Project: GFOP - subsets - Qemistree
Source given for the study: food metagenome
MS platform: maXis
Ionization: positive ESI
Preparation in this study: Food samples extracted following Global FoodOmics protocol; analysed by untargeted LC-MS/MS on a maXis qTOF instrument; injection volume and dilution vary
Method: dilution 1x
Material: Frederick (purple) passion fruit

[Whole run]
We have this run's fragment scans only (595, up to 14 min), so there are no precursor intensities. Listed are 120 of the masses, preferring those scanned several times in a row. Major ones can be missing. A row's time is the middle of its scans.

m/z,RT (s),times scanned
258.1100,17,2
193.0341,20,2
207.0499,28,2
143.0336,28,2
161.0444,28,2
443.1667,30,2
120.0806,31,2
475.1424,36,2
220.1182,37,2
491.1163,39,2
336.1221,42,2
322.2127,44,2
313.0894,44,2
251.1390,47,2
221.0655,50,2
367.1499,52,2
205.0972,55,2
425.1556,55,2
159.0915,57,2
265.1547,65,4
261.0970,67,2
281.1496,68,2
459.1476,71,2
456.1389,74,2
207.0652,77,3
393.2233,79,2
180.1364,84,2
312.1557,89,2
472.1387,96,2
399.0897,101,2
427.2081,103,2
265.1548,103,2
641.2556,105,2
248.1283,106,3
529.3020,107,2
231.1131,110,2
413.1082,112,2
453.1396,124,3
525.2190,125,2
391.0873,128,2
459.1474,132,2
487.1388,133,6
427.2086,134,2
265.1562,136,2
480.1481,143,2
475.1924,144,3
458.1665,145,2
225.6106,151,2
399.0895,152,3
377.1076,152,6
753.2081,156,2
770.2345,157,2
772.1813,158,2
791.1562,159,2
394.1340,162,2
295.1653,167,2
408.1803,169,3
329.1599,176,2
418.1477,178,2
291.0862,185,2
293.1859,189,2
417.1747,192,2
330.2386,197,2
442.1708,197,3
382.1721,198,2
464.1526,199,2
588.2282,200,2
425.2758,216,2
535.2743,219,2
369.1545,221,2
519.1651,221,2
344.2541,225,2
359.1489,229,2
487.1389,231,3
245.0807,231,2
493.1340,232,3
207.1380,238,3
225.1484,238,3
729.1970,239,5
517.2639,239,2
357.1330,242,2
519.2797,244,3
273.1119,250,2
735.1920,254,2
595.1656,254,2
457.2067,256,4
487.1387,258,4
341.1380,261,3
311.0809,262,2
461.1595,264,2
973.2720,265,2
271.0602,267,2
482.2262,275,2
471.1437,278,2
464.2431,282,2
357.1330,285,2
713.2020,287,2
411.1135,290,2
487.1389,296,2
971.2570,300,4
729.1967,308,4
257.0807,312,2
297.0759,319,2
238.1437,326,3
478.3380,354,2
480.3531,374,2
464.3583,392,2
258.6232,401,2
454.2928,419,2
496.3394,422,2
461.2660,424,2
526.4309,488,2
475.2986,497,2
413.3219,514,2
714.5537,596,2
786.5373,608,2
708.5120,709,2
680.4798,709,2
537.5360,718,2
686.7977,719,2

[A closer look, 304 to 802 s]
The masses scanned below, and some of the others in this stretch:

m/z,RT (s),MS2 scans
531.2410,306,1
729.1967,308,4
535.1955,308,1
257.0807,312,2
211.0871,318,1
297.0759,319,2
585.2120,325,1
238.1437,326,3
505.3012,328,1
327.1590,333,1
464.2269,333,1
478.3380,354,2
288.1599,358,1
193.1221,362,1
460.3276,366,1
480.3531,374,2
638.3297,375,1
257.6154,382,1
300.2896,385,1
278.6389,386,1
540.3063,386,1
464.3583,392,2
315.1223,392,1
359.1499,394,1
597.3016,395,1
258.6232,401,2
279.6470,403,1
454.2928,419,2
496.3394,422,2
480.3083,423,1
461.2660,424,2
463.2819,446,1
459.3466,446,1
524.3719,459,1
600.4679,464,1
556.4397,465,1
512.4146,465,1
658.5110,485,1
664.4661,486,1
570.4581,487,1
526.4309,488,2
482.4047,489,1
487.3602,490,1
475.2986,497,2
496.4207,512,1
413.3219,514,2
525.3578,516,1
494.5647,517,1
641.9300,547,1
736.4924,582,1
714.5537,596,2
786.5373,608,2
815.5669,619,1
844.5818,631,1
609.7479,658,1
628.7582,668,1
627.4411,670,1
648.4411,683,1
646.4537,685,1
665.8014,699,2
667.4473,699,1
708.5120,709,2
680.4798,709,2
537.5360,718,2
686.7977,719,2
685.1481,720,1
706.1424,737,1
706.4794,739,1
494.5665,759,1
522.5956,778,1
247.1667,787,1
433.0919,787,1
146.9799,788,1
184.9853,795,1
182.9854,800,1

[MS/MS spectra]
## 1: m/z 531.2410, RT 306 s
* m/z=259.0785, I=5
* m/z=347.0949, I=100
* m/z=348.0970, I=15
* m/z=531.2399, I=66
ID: C23H40NaO12+; most likely C23H40O12 as [M+Na]+. No structure assigned. Confidence 0.96.
Ranked candidates for C23H40O12 [M+Na]+: 0.12 C=CCCCCCCCCC(=O)OC1OC(COC2OC(CO)C(O)C(O)C2O)C(O)C(O)C1O (in silico); 0.88 not listed
Peak formulas, by exact mass: m/z 259.0785 C9H16NaO7+; m/z 347.0949 C12H20NaO10+; m/z 531.2399 precursor

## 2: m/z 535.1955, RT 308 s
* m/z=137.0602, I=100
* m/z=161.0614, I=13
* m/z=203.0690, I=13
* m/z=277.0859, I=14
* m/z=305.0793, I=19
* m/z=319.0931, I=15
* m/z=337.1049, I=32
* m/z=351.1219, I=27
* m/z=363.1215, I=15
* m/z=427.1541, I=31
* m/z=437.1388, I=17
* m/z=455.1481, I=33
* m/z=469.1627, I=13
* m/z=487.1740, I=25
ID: [M+H]+ of C30H30O9; a weak lead is COc1cc(C2Oc3c(OC)cc(C4Oc5c(OC)cc(C=CC=O)cc5C4CO)cc3C2CO)ccc1O or something close to it. Confidence 0.51.
Ranked candidates for C30H30O9 [M+H]+: 0.43 COc1cc(C2Oc3c(OC)cc(C4Oc5c(OC)cc(C=CC=O)cc5C4CO)cc3C2CO)ccc1O; 0.57 not listed
Peak formulas, by exact mass: m/z 137.0602 C8H9O2+; m/z 277.0859 C18H13O3+; m/z 351.1219 C21H19O5+; m/z 363.1215 C22H19O5+; m/z 427.1541 C27H23O5+; m/z 437.1388 C28H21O5+; m/z 455.1481 C28H23O6+; m/z 469.1627 C29H25O6+; m/z 487.1740 C29H27O7+ (loss of CH4O2)

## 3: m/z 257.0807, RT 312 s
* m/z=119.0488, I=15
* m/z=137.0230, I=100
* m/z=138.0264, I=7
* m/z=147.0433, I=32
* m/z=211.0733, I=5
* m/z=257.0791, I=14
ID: [M+H]+ of C15H12O4; probably isoliquiritigenin, O=C(C=Cc1ccc(O)cc1)c1ccc(O)cc1O or a near isomer. Confidence 0.87. Class: Linear 1,3-diarylpropanoids.
Ranked candidates for C15H12O4 [M+H]+: 0.42 isoliquiritigenin, O=C(C=Cc1ccc(O)cc1)c1ccc(O)cc1O; 0.12 Liquiritigenin, O=C1CC(c2ccc(O)cc2)Oc2cc(O)ccc21; 0.46 not listed
Peak formulas, by exact mass: m/z 119.0488 C8H7O+; m/z 137.0230 C7H5O3+; m/z 147.0433 C9H7O2+; m/z 257.0791 precursor

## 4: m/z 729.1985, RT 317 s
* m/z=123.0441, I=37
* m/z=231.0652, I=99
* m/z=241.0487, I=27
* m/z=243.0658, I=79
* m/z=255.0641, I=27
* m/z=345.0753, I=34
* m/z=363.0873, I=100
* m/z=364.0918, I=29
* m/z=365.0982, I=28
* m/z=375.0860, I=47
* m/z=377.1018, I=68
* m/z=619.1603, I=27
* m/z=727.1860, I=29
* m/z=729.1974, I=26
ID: C42H33O12+; most likely C42H32O12 as [M+H]+. No structure assigned. Confidence 0.98. Class: 2-arylbenzofuran flavonoids.
Peak formulas, by exact mass: m/z 123.0441 C7H7O2+; m/z 231.0652 C13H11O4+; m/z 241.0487 C14H9O4+; m/z 243.0658 C14H11O4+; m/z 255.0641 C15H11O4+; m/z 345.0753 C21H13O5+; m/z 375.0860 C22H15O6+; m/z 377.1018 C22H17O6+; m/z 619.1603 C36H27O10+; m/z 729.1974 precursor

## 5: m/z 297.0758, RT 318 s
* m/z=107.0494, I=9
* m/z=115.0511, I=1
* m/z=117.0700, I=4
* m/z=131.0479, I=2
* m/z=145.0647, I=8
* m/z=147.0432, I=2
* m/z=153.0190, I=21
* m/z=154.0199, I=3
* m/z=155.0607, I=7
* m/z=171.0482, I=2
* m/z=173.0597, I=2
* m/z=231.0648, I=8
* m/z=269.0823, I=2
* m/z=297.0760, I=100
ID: C17H13O5+; most likely C17H12O5 as [M+H]+. No structure assigned. Confidence 0.77.
Ranked candidates for C17H12O5 [M+H]+: 0.49 O=c1cc(C=Cc2ccc(O)cc2)oc2cc(O)cc(O)c12; 0.51 not listed
Peak formulas, by exact mass: m/z 107.0494 C7H7O+; m/z 117.0700 C9H9+; m/z 145.0647 C10H9O+; m/z 147.0432 C9H7O2+; m/z 153.0190 C7H5O4+; m/z 173.0597 C11H9O2+; m/z 231.0648 C13H11O4+ (loss of C4H2O); m/z 297.0760 precursor

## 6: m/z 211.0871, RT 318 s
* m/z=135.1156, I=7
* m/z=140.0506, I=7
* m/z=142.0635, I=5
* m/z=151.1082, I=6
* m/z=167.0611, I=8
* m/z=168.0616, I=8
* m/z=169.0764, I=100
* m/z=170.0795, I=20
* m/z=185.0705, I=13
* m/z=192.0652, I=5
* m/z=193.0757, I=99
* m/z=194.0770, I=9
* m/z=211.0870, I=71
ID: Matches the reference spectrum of 1-acetyl beta carboline. Formula C13H10N2O, ion [M+H]+, structure CC(=O)c1nccc2c1[nH]c1ccccc12. Belongs to Alkaloids and derivatives > Harmala alkaloids.
Peak formulas, by exact mass: m/z 167.0611 C11H7N2+ (loss of C2H4O); m/z 169.0764 C11H9N2+ (loss of C2H2O); m/z 185.0705 C11H9N2O+ (loss of C2H2); m/z 193.0757 C13H9N2+ (loss of H2O); m/z 211.0870 precursor

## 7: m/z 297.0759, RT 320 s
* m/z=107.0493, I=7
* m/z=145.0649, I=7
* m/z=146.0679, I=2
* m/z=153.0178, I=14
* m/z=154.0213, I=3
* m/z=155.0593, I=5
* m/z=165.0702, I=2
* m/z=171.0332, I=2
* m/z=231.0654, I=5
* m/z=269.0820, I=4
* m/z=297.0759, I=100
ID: C17H13O5+; most likely C17H12O5 as [M+H]+. No structure assigned. Confidence 0.79.
Ranked candidates for C17H12O5 [M+H]+: 0.49 O=c1cc(C=Cc2ccc(O)cc2)oc2cc(O)cc(O)c12; 0.51 not listed
Peak formulas, by exact mass: m/z 107.0493 C7H7O+; m/z 145.0649 C10H9O+; m/z 153.0178 C7H5O4+; m/z 165.0702 C13H9+; m/z 231.0654 C13H11O4+ (loss of C4H2O); m/z 297.0759 precursor

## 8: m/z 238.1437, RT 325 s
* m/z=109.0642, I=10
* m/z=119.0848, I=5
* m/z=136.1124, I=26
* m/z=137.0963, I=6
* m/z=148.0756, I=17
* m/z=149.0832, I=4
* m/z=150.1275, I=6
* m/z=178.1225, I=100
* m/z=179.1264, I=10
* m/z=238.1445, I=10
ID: C13H20NO3+; most likely C13H19NO3 as [M+H]+. No structure assigned. Confidence 0.86.
Peak formulas, by exact mass: m/z 109.0642 C7H9O+; m/z 119.0848 C9H11+; m/z 136.1124 C9H14N+; m/z 137.0963 C9H13O+; m/z 148.0756 C9H10NO+ (loss of C4H10O2); m/z 150.1275 C10H16N+ (loss of C3H4O3); m/z 178.1225 C11H16NO+ (loss of C2H4O2); m/z 238.1445 precursor

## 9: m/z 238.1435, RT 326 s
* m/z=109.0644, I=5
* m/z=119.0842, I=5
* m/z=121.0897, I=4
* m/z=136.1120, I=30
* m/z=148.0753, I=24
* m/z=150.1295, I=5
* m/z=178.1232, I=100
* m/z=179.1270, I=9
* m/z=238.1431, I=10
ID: C13H20NO3+; most likely C13H19NO3 as [M+H]+. No structure assigned. Confidence 0.85.
Peak formulas, by exact mass: m/z 109.0644 C7H9O+; m/z 136.1120 C9H14N+; m/z 148.0753 C9H10NO+ (loss of C4H10O2); m/z 178.1232 C11H16NO+ (loss of C2H4O2); m/z 238.1431 precursor

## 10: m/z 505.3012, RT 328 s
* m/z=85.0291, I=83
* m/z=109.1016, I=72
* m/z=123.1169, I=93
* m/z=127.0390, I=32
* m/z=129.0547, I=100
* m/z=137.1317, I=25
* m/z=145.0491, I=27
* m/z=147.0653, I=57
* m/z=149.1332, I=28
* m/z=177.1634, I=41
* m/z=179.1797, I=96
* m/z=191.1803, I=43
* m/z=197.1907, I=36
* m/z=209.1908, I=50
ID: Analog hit: 7-Hydroxy-3,7-dimethyl-3-octen-1-yl 6-O-(6-deoxy-alpha-L-mannopyranosyl)-beta-D-glucopyranoside | CC(=CCCC(C)(C)O)CCOC1OC(COC2OC(C)C(O)C(O)C2O)C(O)C(O)C1O | [M+H-H2O]+ | delta +42.0470 | +C3H6. 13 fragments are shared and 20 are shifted. That gives C25H45O10+. The link is tentative.
Peak formulas, by exact mass: m/z 85.0291 C4H5O2+; m/z 109.1016 C8H13+; m/z 123.1169 C9H15+; m/z 127.0390 C6H7O3+; m/z 129.0547 C6H9O3+; m/z 137.1317 C10H17+; m/z 145.0491 C6H9O4+; m/z 147.0653 C6H11O4+; m/z 149.1332 C11H17+; m/z 177.1634 C13H21+; m/z 179.1797 C13H23+; m/z 197.1907 C13H25O+

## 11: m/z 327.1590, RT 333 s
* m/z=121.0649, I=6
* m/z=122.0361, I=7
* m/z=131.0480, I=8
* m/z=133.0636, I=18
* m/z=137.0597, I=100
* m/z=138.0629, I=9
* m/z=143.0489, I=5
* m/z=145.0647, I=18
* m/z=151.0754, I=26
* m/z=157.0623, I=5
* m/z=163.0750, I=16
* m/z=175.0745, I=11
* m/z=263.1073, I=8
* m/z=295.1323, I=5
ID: The ion is C20H23O4+. Confidence 1.00.
Peak formulas, by exact mass: m/z 121.0649 C8H9O+; m/z 131.0480 C9H7O+; m/z 137.0597 C8H9O2+; m/z 143.0489 C10H7O+; m/z 145.0647 C10H9O+; m/z 151.0754 C9H11O2+; m/z 163.0750 C10H11O2+; m/z 175.0745 C11H11O2+; m/z 263.1073 C18H15O2+; m/z 295.1323 C19H19O3+ (loss of CH4O)

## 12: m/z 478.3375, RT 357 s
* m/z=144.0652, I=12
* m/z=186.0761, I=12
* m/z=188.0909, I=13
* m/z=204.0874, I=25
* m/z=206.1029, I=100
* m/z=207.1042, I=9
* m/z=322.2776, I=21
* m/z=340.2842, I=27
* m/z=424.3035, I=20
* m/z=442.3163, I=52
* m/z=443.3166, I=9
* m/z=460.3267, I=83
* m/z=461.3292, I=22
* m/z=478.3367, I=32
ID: C24H48NO8+; most likely C24H47NO8 as [M+H]+. No structure assigned. Confidence 0.94.
Peak formulas, by exact mass: m/z 144.0652 C6H10NO3+; m/z 186.0761 C8H12NO4+; m/z 188.0909 C8H14NO4+; m/z 206.1029 C8H16NO5+; m/z 340.2842 C20H38NO3+; m/z 442.3163 C24H44NO6+ (loss of 2 H2O); m/z 460.3267 C24H46NO7+ (loss of H2O); m/z 478.3367 precursor

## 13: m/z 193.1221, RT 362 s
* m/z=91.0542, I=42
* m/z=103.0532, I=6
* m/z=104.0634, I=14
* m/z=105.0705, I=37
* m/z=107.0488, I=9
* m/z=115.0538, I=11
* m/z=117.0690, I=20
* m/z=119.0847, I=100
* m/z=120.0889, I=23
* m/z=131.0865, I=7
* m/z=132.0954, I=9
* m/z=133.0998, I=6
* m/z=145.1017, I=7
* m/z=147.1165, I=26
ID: C12H17O2+; most likely C12H16O2 as [M+H]+. No structure assigned. Confidence 0.93.
Peak formulas, by exact mass: m/z 91.0542 C7H7+; m/z 103.0532 C8H7+ (loss of C4H10O2); m/z 105.0705 C8H9+ (loss of C4H8O2); m/z 107.0488 C7H7O+ (loss of C5H10O); m/z 115.0538 C9H7+; m/z 117.0690 C9H9+ (loss of C3H8O2); m/z 119.0847 C9H11+ (loss of C3H6O2); m/z 145.1017 C11H13+ (loss of CH4O2); m/z 147.1165 C11H15+ (loss of CH2O2)

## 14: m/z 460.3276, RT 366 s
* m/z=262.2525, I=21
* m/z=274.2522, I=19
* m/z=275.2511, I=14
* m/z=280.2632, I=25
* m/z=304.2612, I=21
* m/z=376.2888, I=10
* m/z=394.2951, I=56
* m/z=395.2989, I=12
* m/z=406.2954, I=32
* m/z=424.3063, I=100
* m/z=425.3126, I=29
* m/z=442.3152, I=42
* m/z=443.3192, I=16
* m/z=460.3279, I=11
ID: The ion is C24H46NO7+. Confidence 0.96.
Peak formulas, by exact mass: m/z 262.2525 C18H32N+; m/z 280.2632 C18H34NO+; m/z 394.2951 C23H40NO4+; m/z 406.2954 C24H40NO4+ (loss of 3 H2O); m/z 424.3063 C24H42NO5+ (loss of 2 H2O); m/z 442.3152 C24H44NO6+ (loss of H2O); m/z 460.3279 precursor

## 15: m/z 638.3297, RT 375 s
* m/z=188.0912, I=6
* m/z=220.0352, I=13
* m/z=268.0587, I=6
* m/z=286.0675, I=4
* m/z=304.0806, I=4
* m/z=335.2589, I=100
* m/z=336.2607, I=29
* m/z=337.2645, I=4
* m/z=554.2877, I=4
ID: C29H53NO12P+; most likely C29H52NO12P as [M+H]+. No structure assigned. Confidence 0.89. Class: Glycerophospholipids.
Peak formulas, by exact mass: m/z 188.0912 C8H14NO4+; m/z 268.0587 C8H15NO7P+; m/z 286.0675 C8H17NO8P+; m/z 304.0806 C15H14NO6+; m/z 554.2877 C28H45NO8P+

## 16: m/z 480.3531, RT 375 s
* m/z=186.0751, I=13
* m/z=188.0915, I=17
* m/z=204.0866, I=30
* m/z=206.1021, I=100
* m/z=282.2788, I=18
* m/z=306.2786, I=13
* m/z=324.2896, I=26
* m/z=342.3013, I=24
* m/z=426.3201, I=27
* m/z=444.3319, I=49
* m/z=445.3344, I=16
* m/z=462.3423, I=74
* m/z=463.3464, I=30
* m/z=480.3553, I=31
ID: C24H50NO8+; most likely C24H49NO8 as [M+H]+. No structure assigned. Confidence 0.96.
Peak formulas, by exact mass: m/z 186.0751 C8H12NO4+; m/z 188.0915 C8H14NO4+; m/z 204.0866 C8H14NO5+; m/z 206.1021 C8H16NO5+; m/z 282.2788 C18H36NO+; m/z 426.3201 C24H44NO5+ (loss of 3 H2O); m/z 444.3319 C24H46NO6+ (loss of 2 H2O); m/z 462.3423 C24H48NO7+ (loss of H2O); m/z 480.3553 precursor

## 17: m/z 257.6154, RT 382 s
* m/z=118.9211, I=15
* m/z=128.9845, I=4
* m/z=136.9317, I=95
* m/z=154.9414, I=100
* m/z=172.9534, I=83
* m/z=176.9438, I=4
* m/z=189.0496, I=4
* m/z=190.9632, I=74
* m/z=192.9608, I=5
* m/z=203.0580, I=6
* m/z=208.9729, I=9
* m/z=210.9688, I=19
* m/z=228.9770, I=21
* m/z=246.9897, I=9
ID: Likely inorganic or metal-containing ion. Confidence 0.80.

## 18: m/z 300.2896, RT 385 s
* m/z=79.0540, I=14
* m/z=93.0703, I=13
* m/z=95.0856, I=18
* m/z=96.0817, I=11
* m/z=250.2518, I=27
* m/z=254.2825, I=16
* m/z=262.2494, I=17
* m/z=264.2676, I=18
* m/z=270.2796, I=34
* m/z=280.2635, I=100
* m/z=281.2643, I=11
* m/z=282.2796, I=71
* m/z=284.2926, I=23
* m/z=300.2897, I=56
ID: C18H38NO2+; most likely C18H37NO2 as [M+H]+. No structure assigned. Confidence 0.88.
Peak formulas, by exact mass: m/z 79.0540 C6H7+; m/z 93.0703 C7H9+; m/z 95.0856 C7H11+; m/z 250.2518 C17H32N+; m/z 264.2676 C18H34N+ (loss of 2 H2O); m/z 270.2796 C17H36NO+ (loss of CH2O); m/z 282.2796 C18H36NO+ (loss of H2O); m/z 300.2897 precursor

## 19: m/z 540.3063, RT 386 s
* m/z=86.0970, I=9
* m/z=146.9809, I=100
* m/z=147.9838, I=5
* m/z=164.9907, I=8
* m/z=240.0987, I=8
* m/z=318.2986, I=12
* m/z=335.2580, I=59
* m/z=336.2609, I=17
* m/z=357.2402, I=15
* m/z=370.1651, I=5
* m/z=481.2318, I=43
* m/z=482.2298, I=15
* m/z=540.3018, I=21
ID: C26H48NNaO7P+; most likely C26H48NO7P as [M+Na]+. No structure assigned. Confidence 0.97. Class: Glycerophospholipids.
Peak formulas, by exact mass: m/z 86.0970 C5H12N+; m/z 146.9809 C2H5NaO4P+; m/z 335.2580 C21H35O3+; m/z 481.2318 C23H39NaO7P+ (loss of C3H9N); m/z 540.3018 precursor

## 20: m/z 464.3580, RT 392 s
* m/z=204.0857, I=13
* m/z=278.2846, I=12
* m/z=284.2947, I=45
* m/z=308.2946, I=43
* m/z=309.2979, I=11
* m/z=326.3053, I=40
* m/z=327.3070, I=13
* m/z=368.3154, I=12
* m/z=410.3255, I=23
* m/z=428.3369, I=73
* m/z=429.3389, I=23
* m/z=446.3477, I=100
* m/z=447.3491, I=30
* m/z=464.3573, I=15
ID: C24H50NO7+; most likely C24H49NO7 as [M+H]+. No structure assigned. Confidence 0.87.
Ranked candidates for C24H49NO7 [M+H]+: 0.31 CCCCCCCCCCCCCCCC(O)C(N)C(O)C1OC(CO)C(O)C(O)C1O; 0.03 CCCCCCCCCCCCCCCC(O)C(CO)NC(C=O)C(O)C(O)C(O)CO (in silico); 0.66 not listed
Peak formulas, by exact mass: m/z 204.0857 C8H14NO5+; m/z 284.2947 C18H38NO+; m/z 326.3053 C20H40NO2+; m/z 368.3154 C22H42NO3+; m/z 410.3255 C24H44NO4+ (loss of 3 H2O); m/z 428.3369 C24H46NO5+ (loss of 2 H2O); m/z 446.3477 C24H48NO6+ (loss of H2O); m/z 464.3573 precursor

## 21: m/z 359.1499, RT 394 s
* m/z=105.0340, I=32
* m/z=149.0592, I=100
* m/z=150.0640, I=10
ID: Likely Triethylene glycol dibenzoate, O=C(OCCOCCOCCOC(=O)c1ccccc1)c1ccccc1 (C20H22O6, [M+H]+). Confidence 0.89.
Ranked candidates for C20H22O6 [M+H]+: 0.89 Triethylene glycol dibenzoate, O=C(OCCOCCOCCOC(=O)c1ccccc1)c1ccccc1; 0.11 not listed
Peak formulas, by exact mass: m/z 105.0340 C7H5O+ benzoyl; m/z 149.0592 C9H9O2+ (piece *CCOC(=O)c1ccccc1)

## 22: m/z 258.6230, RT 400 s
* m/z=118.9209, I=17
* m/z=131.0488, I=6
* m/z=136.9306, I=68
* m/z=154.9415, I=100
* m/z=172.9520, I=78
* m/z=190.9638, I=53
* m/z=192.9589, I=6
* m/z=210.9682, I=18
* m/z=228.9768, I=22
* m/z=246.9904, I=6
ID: Likely inorganic or metal-containing ion. Confidence 0.80.

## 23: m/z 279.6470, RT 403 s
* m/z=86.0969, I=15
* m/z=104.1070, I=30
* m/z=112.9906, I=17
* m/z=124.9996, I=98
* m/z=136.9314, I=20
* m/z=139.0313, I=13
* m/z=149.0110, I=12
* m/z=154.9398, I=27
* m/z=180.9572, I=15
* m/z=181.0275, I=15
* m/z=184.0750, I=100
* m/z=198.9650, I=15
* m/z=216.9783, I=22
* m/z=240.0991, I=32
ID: Unassigned.

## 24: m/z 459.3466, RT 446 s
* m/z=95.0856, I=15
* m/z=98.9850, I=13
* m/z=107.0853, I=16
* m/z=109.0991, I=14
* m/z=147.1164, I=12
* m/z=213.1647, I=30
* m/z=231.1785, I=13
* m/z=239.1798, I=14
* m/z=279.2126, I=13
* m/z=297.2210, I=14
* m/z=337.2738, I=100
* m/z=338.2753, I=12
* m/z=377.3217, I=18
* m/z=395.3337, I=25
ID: Best ion formula, uncertain: C29H47O4+. Confidence 0.80. Class: Steroids and steroid derivatives.
Peak formulas, by exact mass: m/z 95.0856 C7H11+; m/z 107.0853 C8H11+; m/z 147.1164 C11H15+; m/z 239.1798 C18H23+; m/z 297.2210 C21H29O+; m/z 337.2738 C21H37O3+

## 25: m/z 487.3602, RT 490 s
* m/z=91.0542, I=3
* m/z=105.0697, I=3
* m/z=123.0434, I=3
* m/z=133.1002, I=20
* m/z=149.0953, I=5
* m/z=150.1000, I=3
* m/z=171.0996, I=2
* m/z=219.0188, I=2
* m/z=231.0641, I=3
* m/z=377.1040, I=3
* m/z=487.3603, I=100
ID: C25H52NaO7+; most likely C25H52O7 as [M+Na]+. No structure assigned. This ion alone may not settle the call. Confidence 0.78.
Peak formulas, by exact mass: m/z 91.0542 C7H7+; m/z 105.0697 C8H9+; m/z 123.0434 C7H7O2+; m/z 133.1002 C10H13+; m/z 149.0953 C10H13O+; m/z 171.0996 C7H16NaO3+; m/z 487.3603 precursor

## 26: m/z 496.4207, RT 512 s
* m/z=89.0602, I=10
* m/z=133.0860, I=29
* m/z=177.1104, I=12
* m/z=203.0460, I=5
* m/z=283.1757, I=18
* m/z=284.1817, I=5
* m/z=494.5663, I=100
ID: C26H58NO7+; most likely C26H54O7 as [M+NH4]+. No structure assigned. Some main peaks are unassigned, so the spectrum may be mixed.

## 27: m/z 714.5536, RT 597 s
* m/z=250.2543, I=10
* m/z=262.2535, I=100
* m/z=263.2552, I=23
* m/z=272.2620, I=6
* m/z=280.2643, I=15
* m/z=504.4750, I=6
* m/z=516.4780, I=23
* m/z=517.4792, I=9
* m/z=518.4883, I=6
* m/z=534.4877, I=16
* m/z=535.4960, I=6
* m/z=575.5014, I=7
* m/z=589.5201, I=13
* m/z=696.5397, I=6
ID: Tentatively the lipid HexCer 34:2;O3 (C40H75NO9, [M+H]+). Confidence 0.52.
Peak formulas, by exact mass: m/z 262.2535 C18H32N+; m/z 516.4780 C34H62NO2+; m/z 534.4877 C34H64NO3+; m/z 575.5014 C37H67O4+; m/z 696.5397 C40H74NO8+ (loss of H2O)

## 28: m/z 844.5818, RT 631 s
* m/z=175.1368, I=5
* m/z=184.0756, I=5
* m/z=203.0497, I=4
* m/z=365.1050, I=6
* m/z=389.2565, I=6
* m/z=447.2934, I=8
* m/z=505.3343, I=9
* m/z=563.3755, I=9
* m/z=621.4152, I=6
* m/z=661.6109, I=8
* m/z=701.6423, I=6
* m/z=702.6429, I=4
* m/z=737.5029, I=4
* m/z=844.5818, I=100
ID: Best ion formula, uncertain: C47H84NNaO8P+. This ion alone may not settle the call.

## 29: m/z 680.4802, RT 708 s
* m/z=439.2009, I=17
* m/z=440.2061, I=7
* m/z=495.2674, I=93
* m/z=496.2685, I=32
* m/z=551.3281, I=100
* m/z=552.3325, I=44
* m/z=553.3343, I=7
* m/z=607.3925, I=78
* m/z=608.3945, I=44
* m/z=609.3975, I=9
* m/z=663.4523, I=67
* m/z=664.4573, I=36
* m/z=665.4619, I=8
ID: Likely Tris(2,4-di-tert-butylphenyl)phosphate, CC(C)(C)c1ccc(OP(=O)(Oc2ccc(C(C)(C)C)cc2C(C)(C)C)Oc2ccc(C(C)(C)C)cc2C(C)(C)C)c(C(C)(C)C)c1 (C42H63O4P, [M+NH4]+).

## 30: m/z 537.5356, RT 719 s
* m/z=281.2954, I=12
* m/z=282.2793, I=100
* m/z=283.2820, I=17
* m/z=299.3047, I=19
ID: [M+H]+ of C34H68N2O2; a weak lead is N-[2-(hexadecanoylamino)ethyl]hexadecanamide, CCCCCCCCCCCCCCCC(=O)NCCNC(=O)CCCCCCCCCCCCCCC or something close to it. Confidence 0.68. Class: Fatty Acyls.
Peak formulas, by exact mass: m/z 281.2954 C18H37N2+; m/z 282.2793 C18H36NO+; m/z 299.3047 C18H39N2O+

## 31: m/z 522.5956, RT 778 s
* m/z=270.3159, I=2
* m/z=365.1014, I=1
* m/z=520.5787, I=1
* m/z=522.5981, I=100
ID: The ion is C36H76N+. This scan alone may not settle the call.

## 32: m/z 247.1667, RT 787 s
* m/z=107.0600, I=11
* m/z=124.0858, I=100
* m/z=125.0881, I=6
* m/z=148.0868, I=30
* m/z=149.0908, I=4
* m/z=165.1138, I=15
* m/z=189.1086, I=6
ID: Best ion formula, uncertain: C12H19N6+. This ion alone may not settle the call. Confidence 0.64.
Peak formulas, by exact mass: m/z 107.0600 C6H7N2+; m/z 124.0858 C6H10N3+; m/z 148.0868 C8H10N3+ (loss of C4H9N3); m/z 165.1138 C8H13N4+ (loss of C4H6N2)

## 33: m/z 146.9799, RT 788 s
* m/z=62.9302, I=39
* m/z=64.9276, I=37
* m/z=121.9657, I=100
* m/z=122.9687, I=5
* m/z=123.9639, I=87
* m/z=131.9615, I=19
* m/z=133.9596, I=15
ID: Likely inorganic or metal-containing ion. Confidence 0.80.

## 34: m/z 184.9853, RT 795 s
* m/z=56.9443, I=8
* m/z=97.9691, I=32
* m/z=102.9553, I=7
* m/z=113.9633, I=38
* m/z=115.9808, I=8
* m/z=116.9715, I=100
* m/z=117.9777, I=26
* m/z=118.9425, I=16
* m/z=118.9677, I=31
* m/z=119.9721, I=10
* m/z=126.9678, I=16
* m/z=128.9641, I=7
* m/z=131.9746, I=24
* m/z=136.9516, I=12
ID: Likely inorganic or metal-containing ion. Confidence 0.80.

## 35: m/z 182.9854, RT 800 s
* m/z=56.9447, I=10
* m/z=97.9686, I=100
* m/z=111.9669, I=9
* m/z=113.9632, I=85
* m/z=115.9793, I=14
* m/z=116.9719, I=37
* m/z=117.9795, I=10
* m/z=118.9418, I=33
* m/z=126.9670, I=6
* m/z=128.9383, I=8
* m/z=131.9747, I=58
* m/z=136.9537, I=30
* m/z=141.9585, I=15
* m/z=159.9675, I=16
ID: Likely inorganic or metal-containing ion. Confidence 0.80.

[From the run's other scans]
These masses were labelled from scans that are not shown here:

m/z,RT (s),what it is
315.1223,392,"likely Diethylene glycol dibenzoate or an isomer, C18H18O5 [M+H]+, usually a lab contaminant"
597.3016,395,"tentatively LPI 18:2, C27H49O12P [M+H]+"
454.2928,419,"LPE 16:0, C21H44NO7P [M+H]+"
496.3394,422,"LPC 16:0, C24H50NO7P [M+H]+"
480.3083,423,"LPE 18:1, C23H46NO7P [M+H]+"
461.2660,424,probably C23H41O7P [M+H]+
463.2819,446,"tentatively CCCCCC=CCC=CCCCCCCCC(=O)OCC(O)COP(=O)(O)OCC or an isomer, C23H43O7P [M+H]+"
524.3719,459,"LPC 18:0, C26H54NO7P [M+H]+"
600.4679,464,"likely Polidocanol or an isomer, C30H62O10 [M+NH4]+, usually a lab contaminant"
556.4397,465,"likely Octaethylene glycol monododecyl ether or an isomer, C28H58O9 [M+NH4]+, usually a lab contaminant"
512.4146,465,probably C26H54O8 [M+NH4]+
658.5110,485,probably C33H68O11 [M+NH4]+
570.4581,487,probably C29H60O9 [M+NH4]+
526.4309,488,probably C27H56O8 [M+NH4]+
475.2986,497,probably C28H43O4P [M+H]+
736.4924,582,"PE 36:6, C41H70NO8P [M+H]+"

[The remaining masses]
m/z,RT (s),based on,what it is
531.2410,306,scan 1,probably C23H40O12 [M+Na]+
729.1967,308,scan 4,probably C42H32O12 [M+H]+
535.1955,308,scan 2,"tentatively COc1cc(C2Oc3c(OC)cc(C4Oc5c(OC)cc(C=CC=O)cc5C4CO)cc3C2CO)ccc1O or an isomer, C30H30O9 [M+H]+"
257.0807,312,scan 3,"likely isoliquiritigenin or an isomer, C15H12O4 [M+H]+"
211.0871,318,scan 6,"putatively 1-acetyl beta carboline, C13H10N2O [M+H]+"
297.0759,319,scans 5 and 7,probably C17H12O5 [M+H]+
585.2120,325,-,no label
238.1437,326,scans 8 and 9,probably C13H19NO3 [M+H]+
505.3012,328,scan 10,C25H45O10+
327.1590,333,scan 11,C20H23O4+
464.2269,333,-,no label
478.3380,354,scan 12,probably C24H47NO8 [M+H]+
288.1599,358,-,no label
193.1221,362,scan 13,probably C12H16O2 [M+H]+
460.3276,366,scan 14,C24H46NO7+
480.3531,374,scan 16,probably C24H49NO8 [M+H]+
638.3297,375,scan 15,probably C29H52NO12P [M+H]+
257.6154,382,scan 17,probably an inorganic or metal-containing ion
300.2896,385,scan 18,probably C18H37NO2 [M+H]+
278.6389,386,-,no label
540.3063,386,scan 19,probably C26H48NO7P [M+Na]+
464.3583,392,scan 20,probably C24H49NO7 [M+H]+
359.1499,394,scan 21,"likely Triethylene glycol dibenzoate, C20H22O6 [M+H]+, usually a lab contaminant"
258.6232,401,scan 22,probably an inorganic or metal-containing ion
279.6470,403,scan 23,no label
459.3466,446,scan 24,tentatively C29H47O4+
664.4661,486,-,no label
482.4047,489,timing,probably [M+NH4]+ of the molecule that gives 487.3602 (C25H52O7)
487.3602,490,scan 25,probably C25H52O7 [M+Na]+
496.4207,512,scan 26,probably C26H54O7 [M+NH4]+ (the spectrum may be mixed)
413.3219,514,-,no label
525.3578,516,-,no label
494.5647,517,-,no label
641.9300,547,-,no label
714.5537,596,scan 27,"tentatively HexCer 34:2;O3, C40H75NO9 [M+H]+"
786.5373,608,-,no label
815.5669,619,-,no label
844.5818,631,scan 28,tentatively C47H84NNaO8P+
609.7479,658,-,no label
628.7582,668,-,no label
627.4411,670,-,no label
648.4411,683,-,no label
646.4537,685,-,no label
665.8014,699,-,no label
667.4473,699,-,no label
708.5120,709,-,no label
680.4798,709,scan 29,"likely Tris(2,4-di-tert-butylphenyl)phosphate, C42H63O4P [M+NH4]+, usually a lab contaminant"
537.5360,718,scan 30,"tentatively N-[2-(hexadecanoylamino)ethyl]hexadecanamide or an isomer, C34H68N2O2 [M+H]+, usually a lab contaminant"
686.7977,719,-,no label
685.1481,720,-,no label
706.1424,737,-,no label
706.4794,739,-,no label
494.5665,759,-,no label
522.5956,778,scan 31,probably C36H76N+
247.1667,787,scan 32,tentatively C12H19N6+
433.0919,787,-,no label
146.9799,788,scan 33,probably an inorganic or metal-containing ion
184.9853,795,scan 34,probably an inorganic or metal-containing ion
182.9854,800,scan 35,probably an inorganic or metal-containing ion

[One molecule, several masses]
- At 490 s, 2 masses probably come from one molecule, C25H52O7: 487.3602 [M+Na]+ and 482.4047 [M+NH4]+.